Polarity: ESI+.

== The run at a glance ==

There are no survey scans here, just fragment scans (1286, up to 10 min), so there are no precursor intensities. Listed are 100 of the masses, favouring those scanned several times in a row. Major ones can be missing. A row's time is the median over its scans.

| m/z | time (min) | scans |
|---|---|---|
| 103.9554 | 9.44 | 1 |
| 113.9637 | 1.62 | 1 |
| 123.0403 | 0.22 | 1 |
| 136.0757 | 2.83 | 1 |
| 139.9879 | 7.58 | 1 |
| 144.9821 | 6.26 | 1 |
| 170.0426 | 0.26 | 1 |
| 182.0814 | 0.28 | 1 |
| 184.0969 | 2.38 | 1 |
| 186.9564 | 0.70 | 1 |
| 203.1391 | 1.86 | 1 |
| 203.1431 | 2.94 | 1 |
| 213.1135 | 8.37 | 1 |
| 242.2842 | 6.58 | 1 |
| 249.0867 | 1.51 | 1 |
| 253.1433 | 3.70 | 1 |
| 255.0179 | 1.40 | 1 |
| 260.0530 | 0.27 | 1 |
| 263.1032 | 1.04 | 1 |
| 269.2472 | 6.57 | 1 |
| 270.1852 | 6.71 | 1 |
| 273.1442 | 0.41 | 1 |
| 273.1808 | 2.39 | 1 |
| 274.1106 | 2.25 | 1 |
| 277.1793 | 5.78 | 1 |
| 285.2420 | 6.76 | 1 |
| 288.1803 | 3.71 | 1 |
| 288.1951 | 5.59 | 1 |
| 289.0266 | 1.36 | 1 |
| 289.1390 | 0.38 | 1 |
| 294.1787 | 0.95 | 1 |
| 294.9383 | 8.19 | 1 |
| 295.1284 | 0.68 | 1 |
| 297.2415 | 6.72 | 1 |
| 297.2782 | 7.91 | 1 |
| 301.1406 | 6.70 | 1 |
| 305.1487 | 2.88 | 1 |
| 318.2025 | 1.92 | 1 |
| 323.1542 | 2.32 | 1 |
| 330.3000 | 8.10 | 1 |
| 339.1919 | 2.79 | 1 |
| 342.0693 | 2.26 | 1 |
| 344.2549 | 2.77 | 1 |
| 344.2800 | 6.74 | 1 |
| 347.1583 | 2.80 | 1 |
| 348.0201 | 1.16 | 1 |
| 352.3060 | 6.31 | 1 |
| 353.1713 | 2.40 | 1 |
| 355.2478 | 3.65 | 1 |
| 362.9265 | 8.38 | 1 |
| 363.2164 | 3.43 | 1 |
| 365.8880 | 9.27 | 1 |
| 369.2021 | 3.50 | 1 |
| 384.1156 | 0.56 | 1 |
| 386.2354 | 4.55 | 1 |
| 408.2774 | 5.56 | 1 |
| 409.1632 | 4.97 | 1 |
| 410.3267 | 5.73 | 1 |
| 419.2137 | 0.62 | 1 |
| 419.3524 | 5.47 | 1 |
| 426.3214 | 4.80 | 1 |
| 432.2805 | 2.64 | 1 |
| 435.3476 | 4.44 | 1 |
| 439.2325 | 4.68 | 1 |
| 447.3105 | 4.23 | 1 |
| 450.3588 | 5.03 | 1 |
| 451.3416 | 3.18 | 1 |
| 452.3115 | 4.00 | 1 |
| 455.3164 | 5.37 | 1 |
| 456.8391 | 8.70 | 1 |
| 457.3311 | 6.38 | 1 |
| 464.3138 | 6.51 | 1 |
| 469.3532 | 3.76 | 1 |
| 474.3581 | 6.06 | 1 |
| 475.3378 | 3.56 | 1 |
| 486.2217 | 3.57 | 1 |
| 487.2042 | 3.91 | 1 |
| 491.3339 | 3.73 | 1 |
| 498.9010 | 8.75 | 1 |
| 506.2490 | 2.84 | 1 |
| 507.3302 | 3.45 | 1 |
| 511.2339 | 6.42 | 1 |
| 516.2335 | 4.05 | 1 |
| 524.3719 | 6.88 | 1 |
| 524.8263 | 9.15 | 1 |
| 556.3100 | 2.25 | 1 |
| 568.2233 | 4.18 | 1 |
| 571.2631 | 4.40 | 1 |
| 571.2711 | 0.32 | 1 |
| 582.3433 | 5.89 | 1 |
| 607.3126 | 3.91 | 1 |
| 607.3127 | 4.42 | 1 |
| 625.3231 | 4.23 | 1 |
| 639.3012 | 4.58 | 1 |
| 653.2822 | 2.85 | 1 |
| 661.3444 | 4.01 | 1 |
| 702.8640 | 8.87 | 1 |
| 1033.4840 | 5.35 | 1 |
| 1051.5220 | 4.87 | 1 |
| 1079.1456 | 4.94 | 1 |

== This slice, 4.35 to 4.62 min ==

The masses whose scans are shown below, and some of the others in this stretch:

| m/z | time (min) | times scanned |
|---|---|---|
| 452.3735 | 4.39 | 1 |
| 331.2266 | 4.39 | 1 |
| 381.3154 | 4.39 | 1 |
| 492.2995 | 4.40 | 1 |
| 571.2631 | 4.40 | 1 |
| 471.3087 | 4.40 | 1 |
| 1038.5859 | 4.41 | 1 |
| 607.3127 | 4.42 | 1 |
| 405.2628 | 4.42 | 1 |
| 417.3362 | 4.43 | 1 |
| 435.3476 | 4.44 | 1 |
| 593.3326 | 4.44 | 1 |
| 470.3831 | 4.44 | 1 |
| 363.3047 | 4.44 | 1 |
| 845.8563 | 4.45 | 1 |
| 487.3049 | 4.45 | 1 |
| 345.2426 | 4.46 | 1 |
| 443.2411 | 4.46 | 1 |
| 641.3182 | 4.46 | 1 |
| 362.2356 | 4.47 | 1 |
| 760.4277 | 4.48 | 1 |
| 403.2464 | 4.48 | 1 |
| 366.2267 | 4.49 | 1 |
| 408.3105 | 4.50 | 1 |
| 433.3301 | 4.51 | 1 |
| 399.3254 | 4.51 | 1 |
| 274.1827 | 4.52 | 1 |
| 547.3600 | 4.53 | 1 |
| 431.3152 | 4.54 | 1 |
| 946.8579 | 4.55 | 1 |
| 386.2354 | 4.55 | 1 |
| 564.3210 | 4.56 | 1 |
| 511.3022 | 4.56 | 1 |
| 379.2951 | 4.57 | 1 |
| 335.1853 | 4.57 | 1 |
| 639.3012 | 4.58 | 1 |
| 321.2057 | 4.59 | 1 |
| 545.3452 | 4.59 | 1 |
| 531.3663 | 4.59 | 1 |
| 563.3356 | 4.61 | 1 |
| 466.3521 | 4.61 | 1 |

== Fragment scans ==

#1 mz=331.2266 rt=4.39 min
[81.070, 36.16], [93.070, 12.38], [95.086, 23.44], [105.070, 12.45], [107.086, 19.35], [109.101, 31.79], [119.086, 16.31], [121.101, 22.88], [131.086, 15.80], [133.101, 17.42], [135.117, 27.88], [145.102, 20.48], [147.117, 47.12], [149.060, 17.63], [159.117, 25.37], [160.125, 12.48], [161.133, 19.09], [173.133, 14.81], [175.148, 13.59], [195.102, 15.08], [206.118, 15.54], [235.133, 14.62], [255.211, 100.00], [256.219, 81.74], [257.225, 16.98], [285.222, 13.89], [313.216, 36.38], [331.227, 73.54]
Ion formula C21H31O3+; adduct and structure open. Confidence 0.99. Likely class: Steroids and steroid derivatives.

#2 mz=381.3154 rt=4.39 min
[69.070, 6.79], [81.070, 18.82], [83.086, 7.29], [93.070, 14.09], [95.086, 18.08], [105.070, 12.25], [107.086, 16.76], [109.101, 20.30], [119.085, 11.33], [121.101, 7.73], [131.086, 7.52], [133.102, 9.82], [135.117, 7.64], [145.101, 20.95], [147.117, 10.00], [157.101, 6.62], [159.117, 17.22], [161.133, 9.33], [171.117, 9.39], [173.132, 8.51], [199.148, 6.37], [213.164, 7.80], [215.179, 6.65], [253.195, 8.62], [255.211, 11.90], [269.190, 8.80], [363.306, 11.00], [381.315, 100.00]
Precursor loses H2O to 363.306. By mass alone: 159.117 C12H15+, 145.101 C11H13+, 109.101 C8H13+, 95.086 C7H11+, 81.070 C6H9+.

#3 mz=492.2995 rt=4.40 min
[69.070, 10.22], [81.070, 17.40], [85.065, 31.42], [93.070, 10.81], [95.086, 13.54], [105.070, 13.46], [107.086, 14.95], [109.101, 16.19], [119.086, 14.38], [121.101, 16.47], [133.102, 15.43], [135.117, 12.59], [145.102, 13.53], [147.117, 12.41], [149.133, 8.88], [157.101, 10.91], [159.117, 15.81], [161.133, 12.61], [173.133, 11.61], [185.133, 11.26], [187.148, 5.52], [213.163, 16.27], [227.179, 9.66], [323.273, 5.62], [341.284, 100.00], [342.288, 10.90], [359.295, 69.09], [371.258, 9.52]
Assigned ions: 213.163 C16H21+, 159.117 C12H15+, 121.101 C9H13+, 109.101 C8H13+, 85.065 C5H9O+, 81.070 C6H9+. Likely formula C24H42O7S ([M+NH4]+, ion C24H46NO7S+). Confidence 0.92. Likely class: Steroids and steroid derivatives.
Possible structures for C24H42O7S [M+NH4]+ (probability): Petromyzonol sulfate, CC(CCCOS(=O)(=O)O)C1CCC2C3C(O)CC4CC(O)CCC4(C)C3CC(O)C12C, p=8%; CC(CCCO)C1CCC2C3C(O)CC4CC(OS(=O)(=O)O)CCC4(C)C3CC(O)C12C (in silico), p=7%; CC(CCCO)C1CCC2C3C(OS(=O)(=O)O)CC4CC(O)CCC4(C)C3CC(O)C12C (in silico), p=3%; none of these, p=82%

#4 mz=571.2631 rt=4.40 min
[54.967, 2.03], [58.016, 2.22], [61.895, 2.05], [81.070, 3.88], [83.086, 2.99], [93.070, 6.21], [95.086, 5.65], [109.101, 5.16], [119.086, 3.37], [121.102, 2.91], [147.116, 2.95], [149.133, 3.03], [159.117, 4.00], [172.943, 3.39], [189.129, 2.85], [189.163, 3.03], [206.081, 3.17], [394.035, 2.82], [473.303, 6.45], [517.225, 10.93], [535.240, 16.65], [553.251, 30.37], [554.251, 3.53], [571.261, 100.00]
Precursor loses H2O to 553.251, 2 H2O to 535.240. By mass alone: 159.117 C12H15+, 109.101 C8H13+, 95.086 C7H11+, 93.070 C7H9+, 81.070 C6H9+.

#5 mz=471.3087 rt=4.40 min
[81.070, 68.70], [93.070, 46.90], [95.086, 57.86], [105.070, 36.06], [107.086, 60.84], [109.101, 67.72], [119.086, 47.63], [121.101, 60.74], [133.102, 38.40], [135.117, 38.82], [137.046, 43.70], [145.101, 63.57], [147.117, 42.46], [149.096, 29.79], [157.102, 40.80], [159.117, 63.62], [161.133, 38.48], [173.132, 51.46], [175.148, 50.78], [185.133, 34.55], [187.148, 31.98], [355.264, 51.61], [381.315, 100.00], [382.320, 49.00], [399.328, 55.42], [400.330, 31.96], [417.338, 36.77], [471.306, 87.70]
Likely formula C27H44O5 ([M+Na]+, ion C27H44NaO5+). Confidence 0.77.
Possible structures for C27H44O5 [M+Na]+ (probability): C=CCOC(=O)CCC(C)C1CCC2C3C(O)CC4CC(O)CCC4(C)C3CC(O)C12C, p=14%; CC(=CCCC(C)C1CCC2C3C(O)CC4CC(O)CCC4(C)C3CC(O)C12C)C(=O)O, p=6%; none of these, p=80%

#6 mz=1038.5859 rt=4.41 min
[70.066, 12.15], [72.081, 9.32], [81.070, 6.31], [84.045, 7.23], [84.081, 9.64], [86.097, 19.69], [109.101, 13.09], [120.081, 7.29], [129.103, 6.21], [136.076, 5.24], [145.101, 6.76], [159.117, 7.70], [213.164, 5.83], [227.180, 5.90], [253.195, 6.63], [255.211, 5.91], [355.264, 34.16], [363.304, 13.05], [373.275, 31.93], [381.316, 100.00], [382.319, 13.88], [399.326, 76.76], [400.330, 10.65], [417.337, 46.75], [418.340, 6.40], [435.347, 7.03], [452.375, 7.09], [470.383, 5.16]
Fragment formulas: 417.337 C27H45O3+, 399.326 C27H43O2+, 381.316 C27H41O+, 355.264 C24H35O2+. Tentative composition C50H88NO21+. Confidence 0.53. Likely class: Steroids and steroid derivatives.

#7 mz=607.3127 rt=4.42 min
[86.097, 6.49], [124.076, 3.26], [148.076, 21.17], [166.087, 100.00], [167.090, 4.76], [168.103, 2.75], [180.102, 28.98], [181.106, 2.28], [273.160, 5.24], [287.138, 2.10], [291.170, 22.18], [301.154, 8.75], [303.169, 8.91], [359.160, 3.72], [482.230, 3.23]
Assigned ions: 180.102 C10H14NO2+, 166.087 C9H12NO2+. Likely formula C33H42N4O7 ([M+H]+, ion C33H43N4O7+). Confidence 0.95. Likely class: Tetrapyrroles and derivatives.

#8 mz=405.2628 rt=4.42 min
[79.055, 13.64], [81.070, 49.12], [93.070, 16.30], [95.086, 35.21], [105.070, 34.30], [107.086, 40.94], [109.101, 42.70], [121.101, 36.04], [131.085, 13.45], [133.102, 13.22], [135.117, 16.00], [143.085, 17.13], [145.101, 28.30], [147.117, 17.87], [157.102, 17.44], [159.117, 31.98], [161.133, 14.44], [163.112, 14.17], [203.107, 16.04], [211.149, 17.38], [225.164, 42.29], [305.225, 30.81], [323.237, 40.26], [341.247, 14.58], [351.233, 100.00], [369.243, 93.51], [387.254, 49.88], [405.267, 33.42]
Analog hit: cholic acid | CC(CCC(=O)O)C1CCC2C3C(O)CC4CC(O)CCC4(C)C3CC(O)C12C | [M+H-H2O]+ | delta +13.9793 | +O -H2. Ion formula C24H37O5+. The formula is firmer than the structure.

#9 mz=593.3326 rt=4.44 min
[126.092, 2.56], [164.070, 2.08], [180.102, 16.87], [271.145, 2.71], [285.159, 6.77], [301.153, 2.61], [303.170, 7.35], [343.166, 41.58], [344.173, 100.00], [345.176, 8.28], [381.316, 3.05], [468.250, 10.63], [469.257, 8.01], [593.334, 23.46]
[M+H]+ of C33H44N4O6; best candidate, uncertain: Urobilinogen, CCC1=C(C)C(Cc2[nH]c(Cc3[nH]c(CC4NC(=O)C(C)=C4CC)c(C)c3CCC(=O)O)c(CCC(=O)O)c2C)NC1=O. Confidence 0.60. Likely class: Tetrapyrroles and derivatives.
Possible structures for C33H44N4O6 [M+H]+ (probability): Urobilinogen, CCC1=C(C)C(Cc2[nH]c(Cc3[nH]c(CC4NC(=O)C(C)=C4CC)c(C)c3CCC(=O)O)c(CCC(=O)O)c2C)NC1=O, p=60%; CCC=C(C)C(Cc1[nH]c(C=C2N=C(CC3NC(=O)C(C)=C3CC)C(C)=C2CCC(=O)O)c(CCC(=O)O)c1C)NC=O, p=5%; none of these, p=35%

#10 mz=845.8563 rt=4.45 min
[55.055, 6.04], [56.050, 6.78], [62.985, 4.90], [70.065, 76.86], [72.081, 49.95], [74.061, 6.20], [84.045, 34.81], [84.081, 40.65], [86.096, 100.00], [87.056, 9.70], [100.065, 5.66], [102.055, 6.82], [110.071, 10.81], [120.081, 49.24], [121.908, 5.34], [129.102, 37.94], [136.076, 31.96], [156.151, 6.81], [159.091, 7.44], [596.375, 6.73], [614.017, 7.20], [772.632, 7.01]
By mass alone: 120.081 C8H10N+, 86.096 C5H12N+, 84.081 C5H10N+, 72.081 C4H10N+, 70.065 C4H8N+.

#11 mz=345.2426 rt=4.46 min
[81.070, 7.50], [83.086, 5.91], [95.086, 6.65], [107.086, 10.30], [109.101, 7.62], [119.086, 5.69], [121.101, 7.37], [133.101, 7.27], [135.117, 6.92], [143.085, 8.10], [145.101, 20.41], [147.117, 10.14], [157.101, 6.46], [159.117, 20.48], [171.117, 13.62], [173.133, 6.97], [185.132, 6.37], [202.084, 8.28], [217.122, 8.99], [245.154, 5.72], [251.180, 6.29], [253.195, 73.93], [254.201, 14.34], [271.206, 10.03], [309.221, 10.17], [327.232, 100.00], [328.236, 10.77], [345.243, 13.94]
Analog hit: a known compound | CC(CCCC(=O)O)C1CCC2C3C(O)CC4CC(O)CCC4(C)C3CC(O)C12C | [M+H-2H2O]+ | delta -42.0470 | -C3H6. That gives C22H33O3+. The formula is firmer than the structure.

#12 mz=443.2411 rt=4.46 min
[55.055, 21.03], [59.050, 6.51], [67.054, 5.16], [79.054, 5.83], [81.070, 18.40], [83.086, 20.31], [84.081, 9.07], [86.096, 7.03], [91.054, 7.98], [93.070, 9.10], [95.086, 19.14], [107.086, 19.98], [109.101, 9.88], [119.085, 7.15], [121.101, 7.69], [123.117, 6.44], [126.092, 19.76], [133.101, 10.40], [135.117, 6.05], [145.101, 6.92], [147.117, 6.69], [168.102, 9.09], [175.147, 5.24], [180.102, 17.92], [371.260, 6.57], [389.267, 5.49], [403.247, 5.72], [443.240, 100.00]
By mass alone: 107.086 C8H11+, 95.086 C7H11+, 83.086 C6H11+, 81.070 C6H9+, 55.055 C4H7+.

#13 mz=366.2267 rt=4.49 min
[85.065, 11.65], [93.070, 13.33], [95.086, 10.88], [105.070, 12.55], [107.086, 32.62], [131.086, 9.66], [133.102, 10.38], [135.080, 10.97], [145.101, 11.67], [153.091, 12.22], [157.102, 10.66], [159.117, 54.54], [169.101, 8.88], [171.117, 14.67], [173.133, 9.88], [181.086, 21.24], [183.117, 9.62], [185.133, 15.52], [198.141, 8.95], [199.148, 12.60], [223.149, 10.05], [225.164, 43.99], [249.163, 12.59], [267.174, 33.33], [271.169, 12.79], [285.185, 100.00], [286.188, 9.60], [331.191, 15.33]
Assigned ions: 285.185 C19H25O2+, 159.117 C12H15+. Likely formula C20H28O5 ([M+NH4]+, ion C20H32NO5+). Confidence 0.96.

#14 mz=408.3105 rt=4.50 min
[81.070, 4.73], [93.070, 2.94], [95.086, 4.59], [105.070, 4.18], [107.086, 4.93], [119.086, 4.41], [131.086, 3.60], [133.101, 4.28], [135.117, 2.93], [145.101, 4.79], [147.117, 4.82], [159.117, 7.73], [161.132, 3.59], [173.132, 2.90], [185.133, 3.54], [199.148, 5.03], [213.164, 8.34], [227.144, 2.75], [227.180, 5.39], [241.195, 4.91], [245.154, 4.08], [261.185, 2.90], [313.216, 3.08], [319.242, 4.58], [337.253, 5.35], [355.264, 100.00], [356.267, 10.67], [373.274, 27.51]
Ion formula C24H42NO4+; adduct and structure open. Confidence 1.00. Likely class: Steroids and steroid derivatives.

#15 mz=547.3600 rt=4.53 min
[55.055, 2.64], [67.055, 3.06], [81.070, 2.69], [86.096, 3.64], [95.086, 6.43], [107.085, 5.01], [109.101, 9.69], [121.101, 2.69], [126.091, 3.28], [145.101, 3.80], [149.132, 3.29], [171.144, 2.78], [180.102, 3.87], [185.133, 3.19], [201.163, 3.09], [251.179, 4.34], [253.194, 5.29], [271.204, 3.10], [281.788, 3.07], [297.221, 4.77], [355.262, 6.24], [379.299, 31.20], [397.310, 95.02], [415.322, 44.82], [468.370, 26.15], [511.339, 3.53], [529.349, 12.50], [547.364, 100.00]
Precursor loses H2O to 529.349. By mass alone: 109.101 C8H13+, 107.085 C8H11+, 95.086 C7H11+.

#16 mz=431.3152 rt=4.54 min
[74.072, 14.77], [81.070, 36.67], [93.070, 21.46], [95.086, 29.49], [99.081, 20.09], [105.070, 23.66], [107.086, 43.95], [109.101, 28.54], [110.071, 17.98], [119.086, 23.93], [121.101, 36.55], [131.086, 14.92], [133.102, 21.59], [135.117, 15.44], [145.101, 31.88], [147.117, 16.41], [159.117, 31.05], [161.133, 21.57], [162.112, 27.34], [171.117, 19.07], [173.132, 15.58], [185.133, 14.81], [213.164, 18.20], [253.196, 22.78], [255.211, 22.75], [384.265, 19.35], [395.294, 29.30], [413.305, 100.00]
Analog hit: Muricholic acid | CC(CCC(=O)O)C1CCC2C3C(O)C(O)C4CC(O)CCC4(C)C3CCC12C | [M+H-2H2O]+ | delta +58.0419 | +C3H6O. Ion formula C27H43O4+. The link is tentative.

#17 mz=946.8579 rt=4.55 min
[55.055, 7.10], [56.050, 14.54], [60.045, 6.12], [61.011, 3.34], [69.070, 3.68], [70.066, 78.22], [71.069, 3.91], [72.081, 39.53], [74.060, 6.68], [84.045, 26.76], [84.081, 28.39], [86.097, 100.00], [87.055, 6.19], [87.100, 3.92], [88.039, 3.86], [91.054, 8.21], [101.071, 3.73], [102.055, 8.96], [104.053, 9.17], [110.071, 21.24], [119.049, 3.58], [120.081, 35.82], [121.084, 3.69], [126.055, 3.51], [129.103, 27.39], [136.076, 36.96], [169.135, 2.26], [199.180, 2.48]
By mass alone: 120.081 C8H10N+, 86.097 C5H12N+, 84.081 C5H10N+, 72.081 C4H10N+, 70.066 C4H8N+.

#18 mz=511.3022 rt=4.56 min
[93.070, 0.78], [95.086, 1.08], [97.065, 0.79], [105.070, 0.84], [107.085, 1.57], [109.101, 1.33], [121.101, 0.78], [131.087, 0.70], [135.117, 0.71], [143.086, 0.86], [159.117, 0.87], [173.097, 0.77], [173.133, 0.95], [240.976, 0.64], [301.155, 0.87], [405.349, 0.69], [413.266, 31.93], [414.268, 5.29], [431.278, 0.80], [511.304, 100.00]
Likely formula C29H44O6 ([M+Na]+, ion C29H44NaO6+). Confidence 0.93.

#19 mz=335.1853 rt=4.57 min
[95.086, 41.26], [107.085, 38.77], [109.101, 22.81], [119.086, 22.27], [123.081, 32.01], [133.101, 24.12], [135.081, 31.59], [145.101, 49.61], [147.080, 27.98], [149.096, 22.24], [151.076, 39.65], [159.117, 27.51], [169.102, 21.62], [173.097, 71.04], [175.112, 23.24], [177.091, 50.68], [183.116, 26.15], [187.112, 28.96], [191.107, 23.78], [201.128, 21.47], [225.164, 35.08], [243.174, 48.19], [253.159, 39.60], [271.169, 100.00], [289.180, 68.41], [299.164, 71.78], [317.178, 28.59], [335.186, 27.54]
Tentative composition C19H27O5+. Confidence 0.78.

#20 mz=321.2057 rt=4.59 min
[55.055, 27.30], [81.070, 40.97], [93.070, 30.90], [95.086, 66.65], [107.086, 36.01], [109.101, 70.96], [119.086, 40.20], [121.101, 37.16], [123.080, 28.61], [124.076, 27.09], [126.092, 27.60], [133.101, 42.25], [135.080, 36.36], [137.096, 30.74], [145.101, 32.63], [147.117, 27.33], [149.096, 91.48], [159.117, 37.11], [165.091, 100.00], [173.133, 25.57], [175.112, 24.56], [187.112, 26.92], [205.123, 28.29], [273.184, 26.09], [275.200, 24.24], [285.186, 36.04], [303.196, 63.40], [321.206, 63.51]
Ion formula C19H29O4+; adduct and structure open. Confidence 1.00.

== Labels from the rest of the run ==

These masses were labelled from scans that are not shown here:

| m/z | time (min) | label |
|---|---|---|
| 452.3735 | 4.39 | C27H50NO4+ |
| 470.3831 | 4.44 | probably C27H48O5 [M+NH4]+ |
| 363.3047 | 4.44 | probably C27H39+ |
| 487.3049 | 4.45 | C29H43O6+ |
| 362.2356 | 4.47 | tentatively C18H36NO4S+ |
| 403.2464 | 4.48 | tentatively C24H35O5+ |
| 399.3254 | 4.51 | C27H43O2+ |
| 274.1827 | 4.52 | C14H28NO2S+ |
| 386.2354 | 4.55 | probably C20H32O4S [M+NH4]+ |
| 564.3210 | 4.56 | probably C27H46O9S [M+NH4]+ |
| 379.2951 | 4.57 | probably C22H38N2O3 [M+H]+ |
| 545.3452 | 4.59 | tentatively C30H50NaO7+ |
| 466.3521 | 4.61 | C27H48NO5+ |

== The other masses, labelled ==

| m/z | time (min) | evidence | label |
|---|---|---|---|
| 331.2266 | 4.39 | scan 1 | C21H31O3+ |
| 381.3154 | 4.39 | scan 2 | not assigned |
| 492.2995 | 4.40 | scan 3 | probably C24H42O7S [M+NH4]+ |
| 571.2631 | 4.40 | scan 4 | not assigned |
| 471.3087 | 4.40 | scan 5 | probably C27H44O5 [M+Na]+ |
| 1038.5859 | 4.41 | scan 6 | tentatively C50H88NO21+ |
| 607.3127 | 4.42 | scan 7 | probably C33H42N4O7 [M+H]+ |
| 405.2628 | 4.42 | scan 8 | C24H37O5+ |
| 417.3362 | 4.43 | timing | probably [M+H-2H2O]+ of the molecule that gives 470.3831 (C27H48O5) |
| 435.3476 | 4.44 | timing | probably [M+H-H2O]+ of the molecule that gives 470.3831 (C27H48O5) |
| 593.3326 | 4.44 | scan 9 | tentatively Urobilinogen, C33H44N4O6 [M+H]+ |
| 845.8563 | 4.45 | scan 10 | not assigned |
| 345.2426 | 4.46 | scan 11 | C22H33O3+ |
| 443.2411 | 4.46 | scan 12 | not assigned |
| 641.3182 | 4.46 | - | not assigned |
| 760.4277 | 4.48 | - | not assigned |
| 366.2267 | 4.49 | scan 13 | probably C20H28O5 [M+NH4]+ |
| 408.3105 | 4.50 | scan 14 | C24H42NO4+ |
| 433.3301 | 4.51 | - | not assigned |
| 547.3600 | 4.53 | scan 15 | not assigned |
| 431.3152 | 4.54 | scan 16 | C27H43O4+ |
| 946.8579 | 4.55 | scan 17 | not assigned |
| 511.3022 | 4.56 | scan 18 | probably C29H44O6 [M+Na]+ |
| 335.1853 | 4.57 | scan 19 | tentatively C19H27O5+ |
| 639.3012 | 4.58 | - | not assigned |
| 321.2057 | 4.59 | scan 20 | C19H29O4+ |
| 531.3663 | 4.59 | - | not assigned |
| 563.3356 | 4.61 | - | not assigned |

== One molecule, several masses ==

- At 4.44 min, 3 masses probably come from one molecule, C27H48O5: 470.3831 [M+NH4]+, 435.3476 [M+H-H2O]+ and 417.3362 [M+H-2H2O]+.